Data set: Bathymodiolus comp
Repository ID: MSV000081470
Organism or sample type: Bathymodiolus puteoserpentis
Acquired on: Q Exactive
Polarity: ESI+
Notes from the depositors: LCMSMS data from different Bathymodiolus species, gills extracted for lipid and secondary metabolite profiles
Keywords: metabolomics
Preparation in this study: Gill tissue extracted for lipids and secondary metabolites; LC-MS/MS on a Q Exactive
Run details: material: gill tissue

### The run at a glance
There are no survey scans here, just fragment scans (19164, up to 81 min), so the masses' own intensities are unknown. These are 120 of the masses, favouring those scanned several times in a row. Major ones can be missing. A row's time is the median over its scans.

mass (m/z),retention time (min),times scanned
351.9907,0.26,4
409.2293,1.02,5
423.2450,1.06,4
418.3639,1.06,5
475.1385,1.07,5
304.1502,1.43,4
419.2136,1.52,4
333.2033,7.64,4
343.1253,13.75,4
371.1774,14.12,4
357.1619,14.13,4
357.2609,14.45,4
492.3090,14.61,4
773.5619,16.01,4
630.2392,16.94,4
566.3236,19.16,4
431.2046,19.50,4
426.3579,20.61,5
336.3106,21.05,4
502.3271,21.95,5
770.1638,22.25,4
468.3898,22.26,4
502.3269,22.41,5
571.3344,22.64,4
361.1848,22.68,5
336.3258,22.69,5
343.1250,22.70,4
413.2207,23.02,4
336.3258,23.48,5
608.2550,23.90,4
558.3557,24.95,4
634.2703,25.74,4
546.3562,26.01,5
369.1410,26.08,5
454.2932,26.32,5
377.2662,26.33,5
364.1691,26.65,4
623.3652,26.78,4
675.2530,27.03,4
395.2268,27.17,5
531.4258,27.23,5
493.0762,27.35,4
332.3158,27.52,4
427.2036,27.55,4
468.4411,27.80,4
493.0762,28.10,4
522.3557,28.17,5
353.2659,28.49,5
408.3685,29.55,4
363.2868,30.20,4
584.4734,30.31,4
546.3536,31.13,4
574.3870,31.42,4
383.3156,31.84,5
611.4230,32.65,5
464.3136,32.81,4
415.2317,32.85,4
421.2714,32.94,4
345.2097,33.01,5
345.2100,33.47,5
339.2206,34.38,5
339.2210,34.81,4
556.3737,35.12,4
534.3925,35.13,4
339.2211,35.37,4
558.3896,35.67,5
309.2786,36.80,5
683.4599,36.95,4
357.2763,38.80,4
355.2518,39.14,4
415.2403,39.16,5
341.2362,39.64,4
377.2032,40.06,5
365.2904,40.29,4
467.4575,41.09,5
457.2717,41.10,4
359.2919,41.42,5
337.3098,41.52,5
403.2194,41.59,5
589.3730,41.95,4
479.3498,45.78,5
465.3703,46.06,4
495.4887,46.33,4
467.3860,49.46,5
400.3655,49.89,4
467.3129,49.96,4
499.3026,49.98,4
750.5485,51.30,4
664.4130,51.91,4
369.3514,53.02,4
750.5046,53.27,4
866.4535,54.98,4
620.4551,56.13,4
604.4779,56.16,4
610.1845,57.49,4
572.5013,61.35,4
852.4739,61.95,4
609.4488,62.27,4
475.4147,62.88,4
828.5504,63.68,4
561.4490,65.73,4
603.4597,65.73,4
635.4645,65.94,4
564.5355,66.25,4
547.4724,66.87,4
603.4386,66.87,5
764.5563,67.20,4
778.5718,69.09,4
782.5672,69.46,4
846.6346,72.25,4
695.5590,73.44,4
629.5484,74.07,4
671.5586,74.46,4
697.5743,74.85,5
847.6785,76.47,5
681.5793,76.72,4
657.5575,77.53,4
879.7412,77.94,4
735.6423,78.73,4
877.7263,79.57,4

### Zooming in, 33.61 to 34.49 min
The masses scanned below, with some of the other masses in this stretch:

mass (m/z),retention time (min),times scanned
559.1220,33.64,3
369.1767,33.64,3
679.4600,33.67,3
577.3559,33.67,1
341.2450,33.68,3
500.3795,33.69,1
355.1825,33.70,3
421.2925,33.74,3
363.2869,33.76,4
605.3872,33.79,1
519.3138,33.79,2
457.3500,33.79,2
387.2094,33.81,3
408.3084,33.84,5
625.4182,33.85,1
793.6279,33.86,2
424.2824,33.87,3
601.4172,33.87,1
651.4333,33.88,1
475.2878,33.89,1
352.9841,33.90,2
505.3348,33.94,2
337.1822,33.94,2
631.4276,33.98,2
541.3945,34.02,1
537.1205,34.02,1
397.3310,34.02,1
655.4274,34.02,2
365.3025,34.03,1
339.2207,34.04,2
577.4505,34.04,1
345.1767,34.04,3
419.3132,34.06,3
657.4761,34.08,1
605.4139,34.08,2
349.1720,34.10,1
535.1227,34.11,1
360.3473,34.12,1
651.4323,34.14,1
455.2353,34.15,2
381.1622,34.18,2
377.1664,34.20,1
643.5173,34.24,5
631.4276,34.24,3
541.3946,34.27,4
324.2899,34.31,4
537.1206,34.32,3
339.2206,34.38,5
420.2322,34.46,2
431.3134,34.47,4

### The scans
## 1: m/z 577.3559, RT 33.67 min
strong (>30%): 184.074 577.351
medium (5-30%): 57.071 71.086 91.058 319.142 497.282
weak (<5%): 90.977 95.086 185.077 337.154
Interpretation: Fragments with one fitting formula: 95.086 C7H11+, 71.086 C5H11+.

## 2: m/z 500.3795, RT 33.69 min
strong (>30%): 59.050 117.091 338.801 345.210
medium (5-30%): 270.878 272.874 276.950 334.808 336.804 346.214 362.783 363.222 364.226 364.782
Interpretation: Tentative composition C24H54NO9+. A better scan would help confirm this.

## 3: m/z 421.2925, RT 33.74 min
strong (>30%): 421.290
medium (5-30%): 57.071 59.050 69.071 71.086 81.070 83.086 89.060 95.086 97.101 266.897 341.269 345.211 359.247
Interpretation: Fragments with one fitting formula: 97.101 C7H13+, 95.086 C7H11+, 89.060 C4H9O2+, 83.086 C6H11+, 81.070 C6H9+, 71.086 C5H11+, 69.071 C5H9+, 59.050 C3H7O+. Possible markers: 89.060 (polyethylene glycol unit).

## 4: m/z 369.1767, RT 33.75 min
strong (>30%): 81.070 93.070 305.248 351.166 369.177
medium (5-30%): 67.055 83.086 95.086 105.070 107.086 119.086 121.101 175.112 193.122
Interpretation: Neutral losses: H2O to 351.166. Fragments with one fitting formula: 121.101 C9H13+, 119.086 C9H11+, 107.086 C8H11+, 105.070 C8H9+, 95.086 C7H11+, 93.070 C7H9+, 83.086 C6H11+, 81.070 C6H9+, 67.055 C5H7+.

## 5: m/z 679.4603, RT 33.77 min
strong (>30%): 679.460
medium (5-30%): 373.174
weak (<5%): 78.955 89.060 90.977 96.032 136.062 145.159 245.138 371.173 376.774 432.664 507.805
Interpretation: Tentative composition C33H68NaO12+. Another ion of the same compound would help confirm this.

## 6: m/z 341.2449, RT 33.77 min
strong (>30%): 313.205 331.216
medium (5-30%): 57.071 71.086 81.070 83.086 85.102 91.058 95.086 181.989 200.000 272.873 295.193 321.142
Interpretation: Fragments with one fitting formula: 95.086 C7H11+, 85.102 C6H13+, 83.086 C6H11+, 81.070 C6H9+, 71.086 C5H11+, 57.071 C4H9+.

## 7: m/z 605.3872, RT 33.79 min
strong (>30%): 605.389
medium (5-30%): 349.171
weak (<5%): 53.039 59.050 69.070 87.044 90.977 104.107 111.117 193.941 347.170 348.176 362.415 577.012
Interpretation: Fragments with one fitting formula: 111.117 C8H15+, 104.107 C5H14NO+, 87.044 C4H7O2+, 69.070 C5H9+, 59.050 C3H7O+, 53.039 C4H5+.

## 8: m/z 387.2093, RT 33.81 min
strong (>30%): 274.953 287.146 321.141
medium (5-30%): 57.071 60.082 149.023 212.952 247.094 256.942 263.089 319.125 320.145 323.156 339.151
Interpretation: Fragments with one fitting formula: 57.071 C4H9+.

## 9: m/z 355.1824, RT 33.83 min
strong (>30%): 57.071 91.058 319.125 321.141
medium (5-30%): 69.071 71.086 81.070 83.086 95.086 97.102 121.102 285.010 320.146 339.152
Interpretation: Neutral losses: H2O + NH3 to 320.146. Fragments with one fitting formula: 121.102 C9H13+, 97.102 C7H13+, 95.086 C7H11+, 83.086 C6H11+, 81.070 C6H9+, 71.086 C5H11+, 69.071 C5H9+.

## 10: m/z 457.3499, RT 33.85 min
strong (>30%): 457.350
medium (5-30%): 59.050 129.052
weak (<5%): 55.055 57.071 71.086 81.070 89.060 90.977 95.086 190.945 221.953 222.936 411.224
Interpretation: Likely formula C24H50O6 ([M+Na]+, ion C24H50NaO6+). A better scan would help confirm this. Estimated probability 0.70.
Annotated peaks: 55.055 C4H7+; 57.071 C4H9+; 59.050 C3H7O+; 71.086 C5H11+; 81.070 C6H9+; 95.086 C7H11+; 129.052 C4H10NaO3+; 457.350 C24H50NaO6+ precursor

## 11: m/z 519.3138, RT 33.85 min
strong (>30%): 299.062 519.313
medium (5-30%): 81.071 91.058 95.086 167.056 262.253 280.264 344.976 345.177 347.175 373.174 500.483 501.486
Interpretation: Likely siloxane background ion. A better scan would help confirm this. Estimated probability 0.93.

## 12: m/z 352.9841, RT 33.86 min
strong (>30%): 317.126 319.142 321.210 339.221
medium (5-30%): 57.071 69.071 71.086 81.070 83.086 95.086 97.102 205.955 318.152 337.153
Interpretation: Fragments with one fitting formula: 97.102 C7H13+, 95.086 C7H11+, 83.086 C6H11+, 81.070 C6H9+, 71.086 C5H11+, 69.071 C5H9+, 57.071 C4H9+.

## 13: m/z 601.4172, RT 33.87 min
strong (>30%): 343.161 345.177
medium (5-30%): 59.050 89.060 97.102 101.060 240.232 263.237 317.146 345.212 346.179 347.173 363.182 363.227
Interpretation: Fragments with one fitting formula: 101.060 C5H9O2+, 97.102 C7H13+, 89.060 C4H9O2+, 59.050 C3H7O+.

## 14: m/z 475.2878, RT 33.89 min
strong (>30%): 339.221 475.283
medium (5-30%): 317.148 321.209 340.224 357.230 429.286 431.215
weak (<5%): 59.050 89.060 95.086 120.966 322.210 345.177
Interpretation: Fragments with one fitting formula: 95.086 C7H11+, 89.060 C4H9O2+, 59.050 C3H7O+.

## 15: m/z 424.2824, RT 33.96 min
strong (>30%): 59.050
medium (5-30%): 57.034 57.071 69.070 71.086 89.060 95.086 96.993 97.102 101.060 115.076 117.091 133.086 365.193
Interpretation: Ranked ion formulas (unconfirmed): C20H43NO6P+ 0.68. If right, neutral C20H42NO6P, [M+H]+. If C20H43NO6P+: assigned ions: 133.086 C6H13O3+, 117.091 C6H13O2+, 115.076 C6H11O2+, 101.060 C5H9O2+, 97.102 C7H13+, 96.993 C4HO3+, 95.086 C7H11+, 89.060 C4H9O2+, 71.086 C5H11+, 69.070 C5H9+, 59.050 C3H7O+, 57.071 C4H9+, 57.034 C3H5O+.

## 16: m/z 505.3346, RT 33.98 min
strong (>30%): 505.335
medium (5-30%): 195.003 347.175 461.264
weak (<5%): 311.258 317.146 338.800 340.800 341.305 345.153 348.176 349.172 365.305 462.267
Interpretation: Tentative composition C24H50NaO9+. Another ion of the same compound would help confirm this.

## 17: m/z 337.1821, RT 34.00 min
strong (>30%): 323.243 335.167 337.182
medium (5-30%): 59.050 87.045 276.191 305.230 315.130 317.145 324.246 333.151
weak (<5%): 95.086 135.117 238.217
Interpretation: Fragments with one fitting formula: 135.117 C10H15+, 95.086 C7H11+, 87.045 C4H7O2+, 59.050 C3H7O+.

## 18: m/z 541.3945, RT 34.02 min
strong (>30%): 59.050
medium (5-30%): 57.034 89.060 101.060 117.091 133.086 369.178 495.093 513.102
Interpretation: Tentatively PPG (9), CC(O)COC(C)COC(C)COC(C)COC(C)COC(C)COC(C)COC(C)COC(C)CO (C27H56O10, [M+H]+). Estimated probability 0.60. Class: Organooxygen compounds.
Candidates for C27H56O10 [M+H]+, with the chance of each: 60% PPG (9), CC(O)COC(C)COC(C)COC(C)COC(C)COC(C)COC(C)COC(C)COC(C)CO; 40% none of these
Annotated peaks: 57.034 C3H5O+; 59.050 C3H7O+; 89.060 C4H9O2+; 101.060 C5H9O2+; 117.091 C6H13O2+; 133.086 C6H13O3+

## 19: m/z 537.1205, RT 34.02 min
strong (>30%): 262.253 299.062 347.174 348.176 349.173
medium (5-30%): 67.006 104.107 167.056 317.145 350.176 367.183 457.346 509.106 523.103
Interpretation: Fragments with one fitting formula: 104.107 C5H14NO+. Possible markers: 104.107 (choline).

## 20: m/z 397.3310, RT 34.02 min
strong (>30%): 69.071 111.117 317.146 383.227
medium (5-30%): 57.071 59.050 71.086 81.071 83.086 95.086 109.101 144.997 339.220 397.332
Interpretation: Likely formula C24H44O4 ([M+H]+, ion C24H45O4+). Estimated probability 0.78.
Annotated peaks: 57.071 C4H9+; 59.050 C3H7O+; 69.071 C5H9+; 71.086 C5H11+; 81.071 C6H9+; 83.086 C6H11+; 95.086 C7H11+; 109.101 C8H13+; 111.117 C8H15+; 397.332 C24H45O4+ precursor

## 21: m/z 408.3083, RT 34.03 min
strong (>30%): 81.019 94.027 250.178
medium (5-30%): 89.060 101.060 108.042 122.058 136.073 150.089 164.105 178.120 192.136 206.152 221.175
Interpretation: Fragments with one fitting formula: 101.060 C5H9O2+, 89.060 C4H9O2+.

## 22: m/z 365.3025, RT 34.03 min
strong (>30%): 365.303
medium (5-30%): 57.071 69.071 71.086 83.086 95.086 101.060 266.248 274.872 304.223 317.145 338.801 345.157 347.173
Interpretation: Tentative composition C21H42NaO3+.

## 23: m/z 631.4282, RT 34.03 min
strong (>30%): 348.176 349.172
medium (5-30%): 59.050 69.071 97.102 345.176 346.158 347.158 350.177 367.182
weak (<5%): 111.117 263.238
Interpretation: Fragments with one fitting formula: 97.102 C7H13+, 69.071 C5H9+.

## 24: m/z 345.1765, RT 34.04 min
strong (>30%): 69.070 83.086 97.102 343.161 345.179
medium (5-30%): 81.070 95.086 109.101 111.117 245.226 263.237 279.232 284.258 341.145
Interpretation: Ranked ion formulas (unconfirmed): C23H22FN2+ 0.52; C13H29O10+ 0.24. If right, neutral C23H21FN2, [M+H]+. If C23H22FN2+: assigned product ions: 111.117 C8H15+, 109.101 C8H13+, 97.102 C7H13+, 95.086 C7H11+, 83.086 C6H11+, 81.070 C6H9+, 69.070 C5H9+.

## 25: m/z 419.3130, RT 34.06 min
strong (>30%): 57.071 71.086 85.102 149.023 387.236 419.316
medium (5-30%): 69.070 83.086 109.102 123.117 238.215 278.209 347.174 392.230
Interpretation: Tentative composition C24H44NaO4+. Another ion of the same compound would help confirm this.

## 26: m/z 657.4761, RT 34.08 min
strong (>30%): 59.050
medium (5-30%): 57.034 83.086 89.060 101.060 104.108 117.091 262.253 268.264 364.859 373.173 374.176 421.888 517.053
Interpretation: Likely PPG (11), CC(O)COC(C)COC(C)COC(C)COC(C)COC(C)COC(C)COC(C)COC(C)COC(C)COC(C)CO (C33H68O12, [M+H]+). Estimated probability 0.87.
Candidates for C33H68O12 [M+H]+, with the chance of each: 87% PPG (11), CC(O)COC(C)COC(C)COC(C)COC(C)COC(C)COC(C)COC(C)COC(C)COC(C)COC(C)CO; 13% none of these
Annotated peaks: 57.034 C3H5O+; 59.050 C3H7O+; 83.086 C6H11+; 89.060 C4H9O2+ (*COC(C)CO); 101.060 C5H9O2+; 117.091 C6H13O2+

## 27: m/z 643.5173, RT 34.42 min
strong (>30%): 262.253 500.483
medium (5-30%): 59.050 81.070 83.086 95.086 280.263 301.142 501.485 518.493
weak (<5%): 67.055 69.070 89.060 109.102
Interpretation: [M+H]+ of C36H71N2O5P; a weak lead is CCCCCCCCCC=CCCC=CC(O)C(COP(=O)(O)CCN)NC(=O)CCCCCCCCCCCCCCC or something close to it. Estimated probability 0.52. Class: Sphingolipids.
Candidates for C36H71N2O5P [M+H]+, with the chance of each: 38% CCCCCCCCCC=CCCC=CC(O)C(COP(=O)(O)CCN)NC(=O)CCCCCCCCCCCCCCC; 62% none of these
Annotated peaks: 59.050 C3H7O+; 67.055 C5H7+; 69.070 C5H9+; 81.070 C6H9+; 83.086 C6H11+; 95.086 C7H11+; 109.102 C8H13+; 262.253 C18H32N+; 500.483 C34H62NO+; 518.493 C34H64NO2+

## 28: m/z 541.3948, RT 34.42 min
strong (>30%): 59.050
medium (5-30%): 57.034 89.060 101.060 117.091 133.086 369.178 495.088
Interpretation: [M+H]+ of C27H56O10; probably PPG (9), CC(O)COC(C)COC(C)COC(C)COC(C)COC(C)COC(C)COC(C)COC(C)CO or a near isomer. Estimated probability 0.76.
Candidates for C27H56O10 [M+H]+, with the chance of each: 36% PPG (9), CC(O)COC(C)COC(C)COC(C)COC(C)COC(C)COC(C)COC(C)COC(C)CO; 64% none of these
Annotated peaks: 57.034 C3H5O+; 59.050 C3H7O+; 89.060 C4H9O2+; 101.060 C5H9O2+; 117.091 C6H13O2+; 133.086 C6H13O3+

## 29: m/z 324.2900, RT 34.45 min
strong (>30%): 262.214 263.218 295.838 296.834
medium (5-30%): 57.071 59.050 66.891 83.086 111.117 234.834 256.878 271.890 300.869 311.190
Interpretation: Tentative composition C20H38NO2+. Some main peaks are unassigned, so the spectrum may be mixed.

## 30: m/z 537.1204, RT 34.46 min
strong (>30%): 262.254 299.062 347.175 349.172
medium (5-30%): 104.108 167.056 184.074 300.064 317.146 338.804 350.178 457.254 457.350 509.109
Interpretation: Fragments with one fitting formula: 104.108 C5H14NO+. Possible markers: 104.108 (choline).

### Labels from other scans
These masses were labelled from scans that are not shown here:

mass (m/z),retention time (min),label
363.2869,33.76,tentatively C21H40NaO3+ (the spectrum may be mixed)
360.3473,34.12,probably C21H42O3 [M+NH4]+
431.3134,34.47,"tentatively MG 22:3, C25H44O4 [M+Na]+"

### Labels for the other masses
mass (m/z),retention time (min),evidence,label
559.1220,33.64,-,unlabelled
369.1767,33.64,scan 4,unlabelled
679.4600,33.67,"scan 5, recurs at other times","tentatively C33H68NaO12+ (perhaps background, or a peak's tail)"
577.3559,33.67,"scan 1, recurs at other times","unlabelled (perhaps background, or a peak's tail)"
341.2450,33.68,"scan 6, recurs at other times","unlabelled (perhaps background, or a peak's tail)"
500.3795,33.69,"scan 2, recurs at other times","tentatively C24H54NO9+ (perhaps background, or a peak's tail)"
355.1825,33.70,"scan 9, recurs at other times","unlabelled (perhaps background, or a peak's tail)"
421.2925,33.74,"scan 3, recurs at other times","unlabelled (perhaps background, or a peak's tail)"
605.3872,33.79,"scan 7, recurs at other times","unlabelled (perhaps background, or a peak's tail)"
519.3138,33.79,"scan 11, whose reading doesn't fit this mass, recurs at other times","unlabelled (perhaps background, or a peak's tail)"
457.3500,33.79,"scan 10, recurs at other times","probably C24H50O6 [M+Na]+ (perhaps background, or a peak's tail)"
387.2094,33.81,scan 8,unlabelled
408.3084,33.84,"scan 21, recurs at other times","unlabelled (perhaps background, or a peak's tail)"
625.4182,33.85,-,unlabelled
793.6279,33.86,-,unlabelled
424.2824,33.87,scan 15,unlabelled
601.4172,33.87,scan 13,unlabelled
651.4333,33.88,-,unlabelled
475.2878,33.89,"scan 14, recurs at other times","unlabelled (perhaps background, or a peak's tail)"
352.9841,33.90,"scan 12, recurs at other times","unlabelled (perhaps background, or a peak's tail)"
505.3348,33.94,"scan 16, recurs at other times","tentatively C24H50NaO9+ (perhaps background, or a peak's tail)"
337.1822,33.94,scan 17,unlabelled
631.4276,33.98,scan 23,unlabelled
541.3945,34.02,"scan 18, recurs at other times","tentatively PPG (9), C27H56O10 [M+H]+, usually a lab contaminant (perhaps background, or a peak's tail)"
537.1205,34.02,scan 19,unlabelled
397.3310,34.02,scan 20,probably C24H44O4 [M+H]+
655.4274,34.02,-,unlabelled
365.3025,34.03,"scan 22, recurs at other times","tentatively C21H42NaO3+ (perhaps background, or a peak's tail)"
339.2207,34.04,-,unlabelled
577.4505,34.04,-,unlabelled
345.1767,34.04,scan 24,unlabelled
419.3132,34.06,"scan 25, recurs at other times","tentatively C24H44NaO4+ (perhaps background, or a peak's tail)"
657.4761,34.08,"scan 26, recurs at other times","likely PPG (11), C33H68O12 [M+H]+, usually a lab contaminant (perhaps background, or a peak's tail)"
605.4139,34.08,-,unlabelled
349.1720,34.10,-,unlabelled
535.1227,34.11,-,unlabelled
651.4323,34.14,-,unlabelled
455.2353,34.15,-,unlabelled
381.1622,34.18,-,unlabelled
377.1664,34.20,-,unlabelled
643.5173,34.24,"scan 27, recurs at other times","tentatively CCCCCCCCCC=CCCC=CC(O)C(COP(=O)(O)CCN)NC(=O)CCCCCCCCCCCCCCC or an isomer, C36H71N2O5P [M+H]+ (perhaps background, or a peak's tail)"
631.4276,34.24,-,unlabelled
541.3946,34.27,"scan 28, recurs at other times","likely PPG (9) or an isomer, C27H56O10 [M+H]+, usually a lab contaminant (perhaps background, or a peak's tail)"
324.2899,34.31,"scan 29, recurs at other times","tentatively C20H38NO2+ (the spectrum may be mixed) (perhaps background, or a peak's tail)"
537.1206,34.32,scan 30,unlabelled
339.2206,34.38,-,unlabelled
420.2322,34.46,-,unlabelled